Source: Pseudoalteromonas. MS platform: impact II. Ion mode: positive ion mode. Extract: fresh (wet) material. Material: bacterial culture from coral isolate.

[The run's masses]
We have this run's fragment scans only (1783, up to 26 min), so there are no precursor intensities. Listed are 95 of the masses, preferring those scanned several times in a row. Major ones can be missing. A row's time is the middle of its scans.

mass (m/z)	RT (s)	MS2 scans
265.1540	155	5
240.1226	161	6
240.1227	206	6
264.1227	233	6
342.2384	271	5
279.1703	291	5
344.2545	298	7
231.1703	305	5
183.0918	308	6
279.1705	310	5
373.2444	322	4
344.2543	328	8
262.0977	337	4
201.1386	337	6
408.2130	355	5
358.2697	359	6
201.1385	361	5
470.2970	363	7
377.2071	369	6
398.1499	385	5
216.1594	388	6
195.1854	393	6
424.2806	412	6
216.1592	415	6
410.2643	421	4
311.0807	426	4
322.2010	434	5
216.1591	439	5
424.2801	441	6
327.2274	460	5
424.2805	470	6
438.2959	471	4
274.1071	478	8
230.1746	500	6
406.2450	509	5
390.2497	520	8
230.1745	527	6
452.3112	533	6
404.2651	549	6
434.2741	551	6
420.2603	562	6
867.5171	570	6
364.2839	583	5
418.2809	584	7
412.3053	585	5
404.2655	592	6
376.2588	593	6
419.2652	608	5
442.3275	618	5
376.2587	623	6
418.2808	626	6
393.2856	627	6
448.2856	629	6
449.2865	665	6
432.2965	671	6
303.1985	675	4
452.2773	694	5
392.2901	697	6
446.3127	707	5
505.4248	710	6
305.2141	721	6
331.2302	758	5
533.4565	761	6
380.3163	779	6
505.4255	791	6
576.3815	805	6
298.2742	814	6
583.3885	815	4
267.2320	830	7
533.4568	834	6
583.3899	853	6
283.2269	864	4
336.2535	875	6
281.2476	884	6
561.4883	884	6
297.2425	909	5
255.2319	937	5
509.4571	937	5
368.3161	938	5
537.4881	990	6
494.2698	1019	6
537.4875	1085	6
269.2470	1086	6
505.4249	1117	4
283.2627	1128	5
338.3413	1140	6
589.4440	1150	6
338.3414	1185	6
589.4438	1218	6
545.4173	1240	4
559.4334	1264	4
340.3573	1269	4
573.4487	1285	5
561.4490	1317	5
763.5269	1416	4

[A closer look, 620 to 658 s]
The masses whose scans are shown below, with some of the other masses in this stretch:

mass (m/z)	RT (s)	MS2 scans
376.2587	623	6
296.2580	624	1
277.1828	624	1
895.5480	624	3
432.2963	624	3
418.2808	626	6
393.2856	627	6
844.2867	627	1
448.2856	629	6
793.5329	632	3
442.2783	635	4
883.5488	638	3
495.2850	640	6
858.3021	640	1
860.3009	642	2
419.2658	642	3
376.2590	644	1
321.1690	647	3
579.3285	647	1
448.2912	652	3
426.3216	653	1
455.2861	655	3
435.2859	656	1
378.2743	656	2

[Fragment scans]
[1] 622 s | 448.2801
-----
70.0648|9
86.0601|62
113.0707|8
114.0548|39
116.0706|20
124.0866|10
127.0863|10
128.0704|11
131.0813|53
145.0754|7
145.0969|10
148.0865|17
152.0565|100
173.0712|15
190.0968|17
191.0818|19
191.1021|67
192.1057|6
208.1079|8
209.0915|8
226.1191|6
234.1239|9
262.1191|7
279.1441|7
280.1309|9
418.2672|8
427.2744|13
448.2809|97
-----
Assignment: Small ions: 148.0865 C8H10N3+, 145.0969 C6H13N2O2+, 145.0754 C9H9N2+, 131.0813 C5H11N2O2+, 128.0704 C6H10NO2+, 124.0866 C6H10N3+, 116.0706 C5H10NO2+, 114.0548 C5H8NO2+, 113.0707 C5H9N2O+, 86.0601 C4H8NO+, 70.0648 C4H8N+.

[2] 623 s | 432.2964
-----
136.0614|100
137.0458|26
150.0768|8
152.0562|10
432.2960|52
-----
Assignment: Ion C23H38N5O3+, likely [M+H]+ of C23H37N5O3; structure open. (p = 0.94). Class: Imidazopyrimidines.
Fragment ions: 432.2960: precursor; 152.0562: C5H6N5O+; 150.0768: C6H8N5+; 137.0458: C5H5N4O+; 136.0614: C5H6N5+
Possible structures for C23H37N5O3 [M+H]+ (probability): 13% O=C(O)CCCCCCCCCCCCCCCCC(=O)Nc1ncnc2nc[nH]c12 (in silico); 5% 9-(6-aminopurin-9-yl)-8-oxooctadecanoic acid, CCCCCCCCCC(C(=O)CCCCCCC(=O)O)n1cnc2c(N)ncnc21; 3% 10-(6-aminopurin-9-yl)-8-oxooctadecanoic acid, CCCCCCCCC(CC(=O)CCCCCCC(=O)O)n1cnc2c(N)ncnc21; 79% other

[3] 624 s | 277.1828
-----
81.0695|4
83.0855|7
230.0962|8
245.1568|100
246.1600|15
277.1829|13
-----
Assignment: Formula candidates: C14H29O3S+ 0.14. Mass differences fit CH4O to 245.1568. Small ions: 83.0855 C6H11+.

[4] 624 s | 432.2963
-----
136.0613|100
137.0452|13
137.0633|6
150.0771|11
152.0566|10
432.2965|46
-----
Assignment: Ion C23H38N5O3+, likely [M+H]+ of C23H37N5O3; structure open. (p = 0.93).
Fragment ions: 432.2965: precursor; 152.0566: C5H6N5O+; 150.0771: C6H8N5+; 137.0452: C5H5N4O+; 136.0613: C5H6N5+
Possible structures for C23H37N5O3 [M+H]+ (probability): 13% O=C(O)CCCCCCCCCCCCCCCCC(=O)Nc1ncnc2nc[nH]c12 (in silico); 5% 9-(6-aminopurin-9-yl)-8-oxooctadecanoic acid, CCCCCCCCCC(C(=O)CCCCCCC(=O)O)n1cnc2c(N)ncnc21; 3% 10-(6-aminopurin-9-yl)-8-oxooctadecanoic acid, CCCCCCCCC(CC(=O)CCCCCCC(=O)O)n1cnc2c(N)ncnc21; 79% other

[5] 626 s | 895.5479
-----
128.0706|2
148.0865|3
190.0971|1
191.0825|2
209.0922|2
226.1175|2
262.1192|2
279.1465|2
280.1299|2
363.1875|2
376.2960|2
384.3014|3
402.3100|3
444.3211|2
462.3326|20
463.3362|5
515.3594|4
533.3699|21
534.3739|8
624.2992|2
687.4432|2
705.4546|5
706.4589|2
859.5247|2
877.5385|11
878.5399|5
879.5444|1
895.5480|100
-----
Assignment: Tentatively Pseudoalteropeptide A, CCCCCCC=CCCCCCCCC(=O)NC(Cc1cnc[nH]1)C(O)CC(O)CC(=O)NC(C)C(=O)NC(CCCN(O)C(C)=O)C(=O)NC(CCCN(O)C(C)=O)C(=O)O or a related isomer (C43H74N8O12, [M+H]+). (p = 0.52).
Fragment ions: 895.5480: precursor; 877.5385: C43H73N8O11+; 444.3211: C26H42N3O3+; 384.3014: C24H38N3O+; 376.2960: C22H38N3O2+; 262.1192: C13H16N3O3+; 209.0922: C10H13N2O3+; 191.0825: C10H11N2O2+; 190.0971: C10H12N3O+; 148.0865: C8H10N3+; 128.0706: C6H10NO2+
Possible structures for C43H74N8O12 [M+H]+ (probability): 37% Pseudoalteropeptide A, CCCCCCC=CCCCCCCCC(=O)NC(Cc1cnc[nH]1)C(O)CC(O)CC(=O)NC(C)C(=O)NC(CCCN(O)C(C)=O)C(=O)NC(CCCN(O)C(C)=O)C(=O)O; 63% other

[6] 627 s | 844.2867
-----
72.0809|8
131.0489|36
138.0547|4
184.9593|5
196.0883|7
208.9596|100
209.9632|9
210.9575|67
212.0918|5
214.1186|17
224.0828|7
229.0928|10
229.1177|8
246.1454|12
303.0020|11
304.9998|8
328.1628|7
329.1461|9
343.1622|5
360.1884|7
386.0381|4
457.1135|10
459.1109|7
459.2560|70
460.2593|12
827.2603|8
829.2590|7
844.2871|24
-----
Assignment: Tentatively Philipimycin, CCC(C)C1NC(=O)C(CC(N)=O)NC(=O)C(CC(N)=O)NC(=O)C(C(C)C)NC(=O)C(NC(=O)C=CC=CC=CC=Cc2ccc(O)c(Br)c2)C(C)OC1=O or a related isomer (C38H50BrN7O10, [M+H]+). (p = 0.51). Class: Peptidomimetics.
Fragment ions: 844.2871: precursor; 827.2603: C38H48BrN6O10+; 329.1461: C13H21N4O6+; 303.0020: C15H12BrO2+; 229.1177: C10H17N2O4+; 214.1186: C9H16N3O3+; 212.0918: C10H14NO4+; 208.9596: C9H6BrO+; 184.9593: C7H6BrO+; 138.0547: C7H8NO2+; 131.0489: C9H7O+; 72.0809: C4H10N+
Possible structures for C38H50BrN7O10 [M+H]+ (probability): 14% Philipimycin, CCC(C)C1NC(=O)C(CC(N)=O)NC(=O)C(CC(N)=O)NC(=O)C(C(C)C)NC(=O)C(NC(=O)C=CC=CC=CC=Cc2ccc(O)c(Br)c2)C(C)OC1=O; 11% Bromoalterochromide A', CC(C)CC1NC(=O)C(CC(N)=O)NC(=O)C(CC(N)=O)NC(=O)C(C(C)C)NC(=O)C(NC(=O)C=CC=CC=CC=Cc2ccc(O)c(Br)c2)C(C)OC1=O; 75% other

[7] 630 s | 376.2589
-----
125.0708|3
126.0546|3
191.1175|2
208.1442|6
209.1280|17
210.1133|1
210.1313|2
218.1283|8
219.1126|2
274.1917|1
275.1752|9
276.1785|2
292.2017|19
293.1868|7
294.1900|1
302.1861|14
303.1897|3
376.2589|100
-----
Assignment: Ion formula C21H34N3O3+; adduct and structure open. (p = 0.94). Class: Benzene and substituted derivatives.
Fragment ions: 376.2589: precursor; 302.1861: C17H24N3O2+; 293.1868: C16H25N2O3+; 292.2017: C16H26N3O2+; 275.1752: C16H23N2O2+; 274.1917: C16H24N3O+; 219.1126: C12H15N2O2+; 218.1283: C12H16N3O+; 210.1133: C11H16NO3+; 209.1280: C11H17N2O2+; 208.1442: C11H18N3O+; 191.1175: C11H15N2O+; 126.0546: C6H8NO2+; 125.0708: C6H9N2O+

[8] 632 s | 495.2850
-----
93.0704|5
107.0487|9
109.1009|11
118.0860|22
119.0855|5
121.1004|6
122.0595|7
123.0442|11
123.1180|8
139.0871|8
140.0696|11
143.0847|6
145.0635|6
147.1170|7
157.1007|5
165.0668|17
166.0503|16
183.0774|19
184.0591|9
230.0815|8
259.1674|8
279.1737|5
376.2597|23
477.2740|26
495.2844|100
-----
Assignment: Ion C29H39N2O5+, likely [M+H]+ of C29H38N2O5; structure open. (p = 0.91).
Fragment ions: 495.2844: precursor; 477.2740: C29H37N2O4+; 376.2597: C23H36O4+•; 279.1737: C20H23O+; 230.0815: C13H12NO3+; 183.0774: C8H11N2O3+; 166.0503: C8H8NO3+; 165.0668: C8H9N2O2+; 157.1007: C12H13+; 147.1170: C11H15+; 143.0847: C11H11+; 139.0871: C7H11N2O+; 123.0442: C7H7O2+; 122.0595: C7H8NO+; 121.1004: C9H13+; 119.0855: C9H11+; 118.0860: C5H12NO2+; 109.1009: C8H13+; 107.0487: C7H7O+; 93.0704: C7H9+
Possible structures for C29H38N2O5 [M+H]+ (probability): 38% Ikarugamycin epoxide, CCC1C(C)CC2C3CC4C=CC(O)=C5C(=O)NC(CCCNC(=O)C=CCC4C3C3OC3C12)C5=O; 11% Xanthobaccin C, CCC1CC2CC3C4CC=CC(=O)NCCCC5NC(=O)C(=C5O)C(=O)C=CC4CC(=O)C3C2C1C; 51% other

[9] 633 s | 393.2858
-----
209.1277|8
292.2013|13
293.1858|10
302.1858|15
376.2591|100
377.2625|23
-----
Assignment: Tentatively CC(C)(C)C(=O)Nc1cc(NC(=O)C(C)(C)C)cc(NC(=O)C(C)(C)C)c1 (C21H33N3O3, [M+NH4]+). (p = 0.67). Class: Benzene and substituted derivatives.
Fragment ions: 376.2591: C21H34N3O3+; 293.1858: C16H25N2O3+; 292.2013: C16H26N3O2+; 209.1277: C11H17N2O2+
Possible structures for C21H33N3O3 [M+NH4]+ (probability): 67% CC(C)(C)C(=O)Nc1cc(NC(=O)C(C)(C)C)cc(NC(=O)C(C)(C)C)c1; 5% N-[3,5-bis(2-methylbutanoylamino)phenyl]-2-methylbutanamide, CCC(C)C(=O)Nc1cc(NC(=O)C(C)CC)cc(NC(=O)C(C)CC)c1; 28% other

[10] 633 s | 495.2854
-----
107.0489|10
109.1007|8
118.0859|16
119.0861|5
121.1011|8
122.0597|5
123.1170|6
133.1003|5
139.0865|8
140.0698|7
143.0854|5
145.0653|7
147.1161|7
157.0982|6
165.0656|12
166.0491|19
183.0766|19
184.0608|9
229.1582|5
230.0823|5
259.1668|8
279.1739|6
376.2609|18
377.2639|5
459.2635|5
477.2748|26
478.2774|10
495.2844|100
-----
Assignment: Ion C29H39N2O5+, likely [M+H]+ of C29H38N2O5; structure open. (p = 0.91).
Fragment ions: 495.2844: precursor; 477.2748: C29H37N2O4+; 459.2635: C29H35N2O3+; 376.2609: C23H36O4+•; 279.1739: C20H23O+; 229.1582: C16H21O+; 184.0608: C8H10NO4+; 183.0766: C8H11N2O3+; 166.0491: C8H8NO3+; 165.0656: C8H9N2O2+; 147.1161: C11H15+; 145.0653: C10H9O+; 143.0854: C11H11+; 140.0698: C7H10NO2+; 139.0865: C7H11N2O+; 133.1003: C10H13+; 123.1170: C9H15+; 122.0597: C7H8NO+; 121.1011: C9H13+; 119.0861: C9H11+; 118.0859: C5H12NO2+; 109.1007: C8H13+; 107.0489: C7H7O+
Possible structures for C29H38N2O5 [M+H]+ (probability): 13% Ikarugamycin epoxide, CCC1C(C)CC2C3CC4C=CC(O)=C5C(=O)NC(CCCNC(=O)C=CCC4C3C3OC3C12)C5=O; 13% Xanthobaccin C, CCC1CC2CC3C4CC=CC(=O)NCCCC5NC(=O)C(=C5O)C(=O)C=CC4CC(=O)C3C2C1C; 74% other

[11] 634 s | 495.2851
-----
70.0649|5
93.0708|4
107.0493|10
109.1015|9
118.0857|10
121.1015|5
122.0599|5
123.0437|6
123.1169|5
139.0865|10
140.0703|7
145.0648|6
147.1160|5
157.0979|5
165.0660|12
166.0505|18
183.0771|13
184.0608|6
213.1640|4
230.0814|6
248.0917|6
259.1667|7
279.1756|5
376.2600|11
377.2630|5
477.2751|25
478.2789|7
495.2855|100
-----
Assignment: Ion formula C29H39N2O5+; adduct and structure open. (p = 0.97).
Fragment ions: 495.2855: precursor; 477.2751: C29H37N2O4+; 376.2600: C23H36O4+•; 248.0917: C13H14NO4+; 230.0814: C13H12NO3+; 213.1640: C16H21+; 184.0608: C8H10NO4+; 183.0771: C8H11N2O3+; 166.0505: C8H8NO3+; 165.0660: C8H9N2O2+; 157.0979: C7H13N2O2+; 147.1160: C11H15+; 145.0648: C10H9O+; 140.0703: C7H10NO2+; 139.0865: C7H11N2O+; 123.1169: C9H15+; 123.0437: C7H7O2+; 122.0599: C7H8NO+; 121.1015: C9H13+; 118.0857: C5H12NO2+; 109.1015: C8H13+; 107.0493: C7H7O+; 93.0708: C7H9+; 70.0649: C4H8N+

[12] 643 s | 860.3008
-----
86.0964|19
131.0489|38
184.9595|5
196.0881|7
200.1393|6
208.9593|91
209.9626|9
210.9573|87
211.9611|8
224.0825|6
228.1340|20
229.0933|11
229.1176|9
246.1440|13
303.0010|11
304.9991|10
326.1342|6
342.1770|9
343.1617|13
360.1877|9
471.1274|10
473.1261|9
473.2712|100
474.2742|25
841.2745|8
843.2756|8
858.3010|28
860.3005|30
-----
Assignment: Tentative composition C39H53BrN7O10+. What was isolated is the M+2 isotope of that ion. (p = 0.54)

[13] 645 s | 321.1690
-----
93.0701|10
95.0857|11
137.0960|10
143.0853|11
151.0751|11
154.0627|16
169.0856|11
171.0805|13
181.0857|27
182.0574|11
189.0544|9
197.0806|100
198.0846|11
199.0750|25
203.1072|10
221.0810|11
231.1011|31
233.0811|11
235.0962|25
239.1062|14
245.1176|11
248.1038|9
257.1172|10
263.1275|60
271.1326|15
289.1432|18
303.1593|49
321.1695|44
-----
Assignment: Ion C18H25O5+, likely [M+H]+ of C18H24O5; structure open. (p = 0.82).
Fragment ions: 321.1695: precursor; 303.1593: C18H23O4+; 289.1432: C17H21O4+; 271.1326: C17H19O3+; 263.1275: C15H19O4+; 257.1172: C16H17O3+; 245.1176: C15H17O3+; 239.1062: C16H15O2+; 235.0962: C13H15O4+; 233.0811: C13H13O4+; 231.1011: C14H15O3+; 221.0810: C12H13O4+; 203.1072: C13H15O2+; 197.0806: C10H13O4+; 189.0544: C11H9O3+; 182.0574: C9H10O4+•; 181.0857: C10H13O3+; 171.0805: C12H11O+; 169.0856: C9H13O3+; 154.0627: C8H10O3+•; 151.0751: C9H11O2+; 143.0853: C11H11+; 137.0960: C9H13O+; 95.0857: C7H11+; 93.0701: C7H9+
Possible structures for C18H24O5 [M+H]+ (probability): 15% Pseudoalteromone A, COC1=C(OC)C(=O)C(CC=C(C)CCCC(C)=O)=C(C)C1=O; 3% COc1c(O)c(C)c2c(c1OC)OC(C)(CCCC(C)=O)C=C2 (in silico); 82% other

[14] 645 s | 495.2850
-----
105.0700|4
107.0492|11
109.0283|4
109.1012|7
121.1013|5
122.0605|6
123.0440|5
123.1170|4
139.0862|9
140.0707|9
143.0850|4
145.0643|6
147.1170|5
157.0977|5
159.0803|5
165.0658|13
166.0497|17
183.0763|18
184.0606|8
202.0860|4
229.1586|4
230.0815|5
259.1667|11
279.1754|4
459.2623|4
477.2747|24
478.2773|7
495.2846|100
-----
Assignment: Ion C29H39N2O5+, likely [M+H]+ of C29H38N2O5; structure open. (p = 0.93).
Fragment ions: 495.2846: precursor; 477.2747: C29H37N2O4+; 279.1754: C20H23O+; 230.0815: C13H12NO3+; 229.1586: C16H21O+; 202.0860: C12H12NO2+; 184.0606: C8H10NO4+; 183.0763: C8H11N2O3+; 166.0497: C8H8NO3+; 165.0658: C8H9N2O2+; 159.0803: C11H11O+; 157.0977: C7H13N2O2+; 147.1170: C11H15+; 145.0643: C10H9O+; 143.0850: C11H11+; 140.0707: C7H10NO2+; 139.0862: C7H11N2O+; 123.1170: C9H15+; 123.0440: C7H7O2+; 122.0605: C7H8NO+; 121.1013: C9H13+; 109.1012: C8H13+; 109.0283: C6H5O2+; 107.0492: C7H7O+; 105.0700: C8H9+
Possible structures for C29H38N2O5 [M+H]+ (probability): 13% Ikarugamycin epoxide, CCC1C(C)CC2C3CC4C=CC(O)=C5C(=O)NC(CCCNC(=O)C=CCC4C3C3OC3C12)C5=O; 13% Xanthobaccin C, CCC1CC2CC3C4CC=CC(=O)NCCCC5NC(=O)C(=C5O)C(=O)C=CC4CC(=O)C3C2C1C; 74% other

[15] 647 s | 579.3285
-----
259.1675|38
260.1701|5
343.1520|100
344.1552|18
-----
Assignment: Tentative composition C33H48NaO7+. (p = 0.59).
Fragment ions: 343.1520: C18H24NaO5+; 259.1675: C15H24NaO2+

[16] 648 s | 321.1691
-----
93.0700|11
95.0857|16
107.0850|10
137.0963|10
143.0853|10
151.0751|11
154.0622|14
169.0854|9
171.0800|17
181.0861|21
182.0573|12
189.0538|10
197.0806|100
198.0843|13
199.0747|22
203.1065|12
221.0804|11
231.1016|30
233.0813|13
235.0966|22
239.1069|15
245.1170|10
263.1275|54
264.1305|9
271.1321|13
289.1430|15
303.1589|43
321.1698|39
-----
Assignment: Ion C18H25O5+, likely [M+H]+ of C18H24O5; structure open. (p = 0.82).
Fragment ions: 321.1698: precursor; 303.1589: C18H23O4+; 289.1430: C17H21O4+; 271.1321: C17H19O3+; 263.1275: C15H19O4+; 245.1170: C15H17O3+; 239.1069: C16H15O2+; 235.0966: C13H15O4+; 233.0813: C13H13O4+; 231.1016: C14H15O3+; 221.0804: C12H13O4+; 203.1065: C13H15O2+; 197.0806: C10H13O4+; 189.0538: C11H9O3+; 182.0573: C9H10O4+•; 181.0861: C10H13O3+; 171.0800: C12H11O+; 169.0854: C9H13O3+; 154.0622: C8H10O3+•; 151.0751: C9H11O2+; 143.0853: C11H11+; 137.0963: C9H13O+; 107.0850: C8H11+; 95.0857: C7H11+; 93.0700: C7H9+
Possible structures for C18H24O5 [M+H]+ (probability): 15% Pseudoalteromone A, COC1=C(OC)C(=O)C(CC=C(C)CCCC(C)=O)=C(C)C1=O; 3% COc1c(O)c(C)c2c(c1OC)OC(C)(CCCC(C)=O)C=C2 (in silico); 82% other

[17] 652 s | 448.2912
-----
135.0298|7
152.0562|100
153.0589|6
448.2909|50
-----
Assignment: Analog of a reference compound (C=C1C(COC(=O)CCCCCCCCC)C(O)CC1n1cnc2c(=O)[nH]c(N)nc21); mass difference +16.0313, +CH4. So [M+H]+ of C23H37N5O4. Treat the relationship as a lead only.
Fragment ions: 448.2909: precursor; 152.0562: C5H6N5O+; 135.0298: C5H3N4O+

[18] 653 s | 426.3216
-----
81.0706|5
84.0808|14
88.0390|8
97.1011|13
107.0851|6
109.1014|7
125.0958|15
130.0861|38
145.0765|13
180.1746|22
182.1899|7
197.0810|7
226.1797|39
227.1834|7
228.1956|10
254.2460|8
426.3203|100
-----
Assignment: Formula candidates: C24H44NO5+ 0.88. If C24H44NO5+: assigned product ions: 228.1956 C13H26NO2+, 226.1797 C13H24NO2+, 197.0810 C10H13O4+, 182.1899 C12H24N+, 180.1746 C12H22N+, 125.0958 C8H13O+, 109.1014 C8H13+, 107.0851 C8H11+, 97.1011 C7H13+, 81.0706 C6H9+.

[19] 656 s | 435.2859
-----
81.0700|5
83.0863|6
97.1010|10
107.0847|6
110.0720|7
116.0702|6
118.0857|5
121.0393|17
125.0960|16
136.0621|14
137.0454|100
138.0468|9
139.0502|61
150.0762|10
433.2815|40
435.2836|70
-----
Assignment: Small ions: 150.0762 C5H12NO4+, 139.0502 C6H7N2O2+, 136.0621 C5H6N5+, 125.0960 C8H13O+, 118.0857 C5H12NO2+, 116.0702 C5H10NO2+, 97.1010 C7H13+, 81.0700 C6H9+.

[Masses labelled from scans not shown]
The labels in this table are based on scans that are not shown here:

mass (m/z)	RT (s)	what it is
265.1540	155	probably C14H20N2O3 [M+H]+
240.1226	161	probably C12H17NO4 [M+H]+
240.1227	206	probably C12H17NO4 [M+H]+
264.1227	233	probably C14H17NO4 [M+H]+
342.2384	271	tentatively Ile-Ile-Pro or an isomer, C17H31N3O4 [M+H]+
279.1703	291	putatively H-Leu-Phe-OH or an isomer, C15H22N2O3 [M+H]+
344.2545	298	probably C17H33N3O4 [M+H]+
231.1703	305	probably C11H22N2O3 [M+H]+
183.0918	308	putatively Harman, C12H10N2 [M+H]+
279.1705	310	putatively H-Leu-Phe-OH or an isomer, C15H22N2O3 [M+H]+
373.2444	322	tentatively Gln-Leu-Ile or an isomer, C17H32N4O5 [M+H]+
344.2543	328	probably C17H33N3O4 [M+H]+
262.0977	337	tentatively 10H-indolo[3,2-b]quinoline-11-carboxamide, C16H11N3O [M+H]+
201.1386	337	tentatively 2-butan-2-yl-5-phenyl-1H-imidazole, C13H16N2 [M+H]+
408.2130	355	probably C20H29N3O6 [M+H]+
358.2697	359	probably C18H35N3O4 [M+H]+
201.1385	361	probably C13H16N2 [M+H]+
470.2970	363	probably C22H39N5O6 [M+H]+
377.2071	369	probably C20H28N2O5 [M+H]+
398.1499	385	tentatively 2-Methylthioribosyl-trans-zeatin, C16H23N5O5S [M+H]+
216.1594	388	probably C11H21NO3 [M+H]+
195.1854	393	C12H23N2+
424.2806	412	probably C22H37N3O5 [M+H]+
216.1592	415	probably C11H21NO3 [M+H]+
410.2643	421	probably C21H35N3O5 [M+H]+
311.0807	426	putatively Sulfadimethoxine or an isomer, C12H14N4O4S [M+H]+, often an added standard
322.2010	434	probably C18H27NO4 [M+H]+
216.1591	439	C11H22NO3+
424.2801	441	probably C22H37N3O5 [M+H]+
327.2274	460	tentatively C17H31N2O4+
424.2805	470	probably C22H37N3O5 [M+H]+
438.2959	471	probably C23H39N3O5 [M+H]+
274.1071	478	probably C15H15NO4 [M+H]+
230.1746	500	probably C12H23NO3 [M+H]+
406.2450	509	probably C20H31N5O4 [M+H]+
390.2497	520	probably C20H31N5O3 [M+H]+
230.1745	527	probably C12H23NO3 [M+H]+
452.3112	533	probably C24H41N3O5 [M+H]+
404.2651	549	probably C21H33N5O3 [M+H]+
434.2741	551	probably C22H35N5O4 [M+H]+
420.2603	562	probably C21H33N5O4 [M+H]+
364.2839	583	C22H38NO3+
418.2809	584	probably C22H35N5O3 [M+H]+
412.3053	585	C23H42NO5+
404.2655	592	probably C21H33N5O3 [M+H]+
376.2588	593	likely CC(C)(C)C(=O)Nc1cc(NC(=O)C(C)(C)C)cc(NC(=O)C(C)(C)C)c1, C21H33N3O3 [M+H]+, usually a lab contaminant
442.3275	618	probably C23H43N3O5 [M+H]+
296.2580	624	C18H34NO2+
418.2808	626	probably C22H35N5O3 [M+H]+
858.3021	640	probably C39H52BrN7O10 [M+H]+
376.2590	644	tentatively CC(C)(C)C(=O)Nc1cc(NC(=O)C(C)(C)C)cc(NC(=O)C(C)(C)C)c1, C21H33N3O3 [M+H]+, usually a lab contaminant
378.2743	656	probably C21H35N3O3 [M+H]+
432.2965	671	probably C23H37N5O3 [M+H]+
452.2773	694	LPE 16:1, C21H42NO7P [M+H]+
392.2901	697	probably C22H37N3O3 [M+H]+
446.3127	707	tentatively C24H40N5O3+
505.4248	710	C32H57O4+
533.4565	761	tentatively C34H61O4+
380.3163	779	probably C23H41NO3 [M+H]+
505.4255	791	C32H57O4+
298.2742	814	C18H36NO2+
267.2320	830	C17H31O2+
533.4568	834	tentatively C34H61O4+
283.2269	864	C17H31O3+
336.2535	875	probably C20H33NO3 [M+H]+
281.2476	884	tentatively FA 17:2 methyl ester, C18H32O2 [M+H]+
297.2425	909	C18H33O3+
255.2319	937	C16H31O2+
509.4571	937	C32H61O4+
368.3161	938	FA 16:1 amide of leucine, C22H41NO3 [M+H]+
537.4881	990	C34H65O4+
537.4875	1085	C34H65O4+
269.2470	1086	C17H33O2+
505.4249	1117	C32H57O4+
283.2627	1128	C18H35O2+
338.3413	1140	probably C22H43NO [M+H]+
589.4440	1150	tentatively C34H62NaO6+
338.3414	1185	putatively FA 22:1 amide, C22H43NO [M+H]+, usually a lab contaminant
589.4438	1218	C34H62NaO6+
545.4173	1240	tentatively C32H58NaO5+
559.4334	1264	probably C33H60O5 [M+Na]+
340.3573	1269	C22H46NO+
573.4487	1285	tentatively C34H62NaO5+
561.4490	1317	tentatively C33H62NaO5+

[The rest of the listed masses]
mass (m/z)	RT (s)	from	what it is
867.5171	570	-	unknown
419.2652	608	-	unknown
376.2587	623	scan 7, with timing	probably [M+H]+ of the molecule that gives 393.2856 (C21H33N3O3), usually a lab contaminant
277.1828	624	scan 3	unknown
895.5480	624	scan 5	tentatively Pseudoalteropeptide A or an isomer, C43H74N8O12 [M+H]+
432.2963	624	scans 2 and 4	probably C23H37N5O3 [M+H]+
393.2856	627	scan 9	tentatively CC(C)(C)C(=O)Nc1cc(NC(=O)C(C)(C)C)cc(NC(=O)C(C)(C)C)c1, C21H33N3O3 [M+NH4]+, usually a lab contaminant
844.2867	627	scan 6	tentatively Philipimycin or an isomer, C38H50BrN7O10 [M+H]+
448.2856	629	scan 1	unknown
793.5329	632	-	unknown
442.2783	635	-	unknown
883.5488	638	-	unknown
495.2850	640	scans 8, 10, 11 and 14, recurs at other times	probably C29H38N2O5 [M+H]+ (perhaps background, or a peak's tail)
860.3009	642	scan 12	perhaps an isotope peak of C39H53BrN7O10+
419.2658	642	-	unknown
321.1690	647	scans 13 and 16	probably C18H24O5 [M+H]+
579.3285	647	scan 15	tentatively C33H48NaO7+
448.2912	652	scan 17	probably C23H37N5O4 [M+H]+
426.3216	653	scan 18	unknown
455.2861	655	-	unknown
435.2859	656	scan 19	unknown
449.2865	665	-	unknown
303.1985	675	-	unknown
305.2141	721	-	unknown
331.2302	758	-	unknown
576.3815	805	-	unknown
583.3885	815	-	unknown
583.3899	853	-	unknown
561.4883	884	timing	probably [2M+H]+ of the molecule that gives 281.2476 (tentatively FA 17:2 methyl ester)
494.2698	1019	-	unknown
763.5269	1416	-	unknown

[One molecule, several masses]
- At 627 s, 2 masses probably come from one molecule, tentatively CC(C)(C)C(=O)Nc1cc(NC(=O)C(C)(C)C)cc(NC(=O)C(C)(C)C)c1 (C21H33N3O3), usually a lab contaminant: 393.2856 [M+NH4]+ and 376.2587 [M+H]+.
- At 884 s, 2 masses probably come from one molecule, tentatively FA 17:2 methyl ester (C18H32O2): 281.2476 [M+H]+ and 561.4883 [2M+H]+.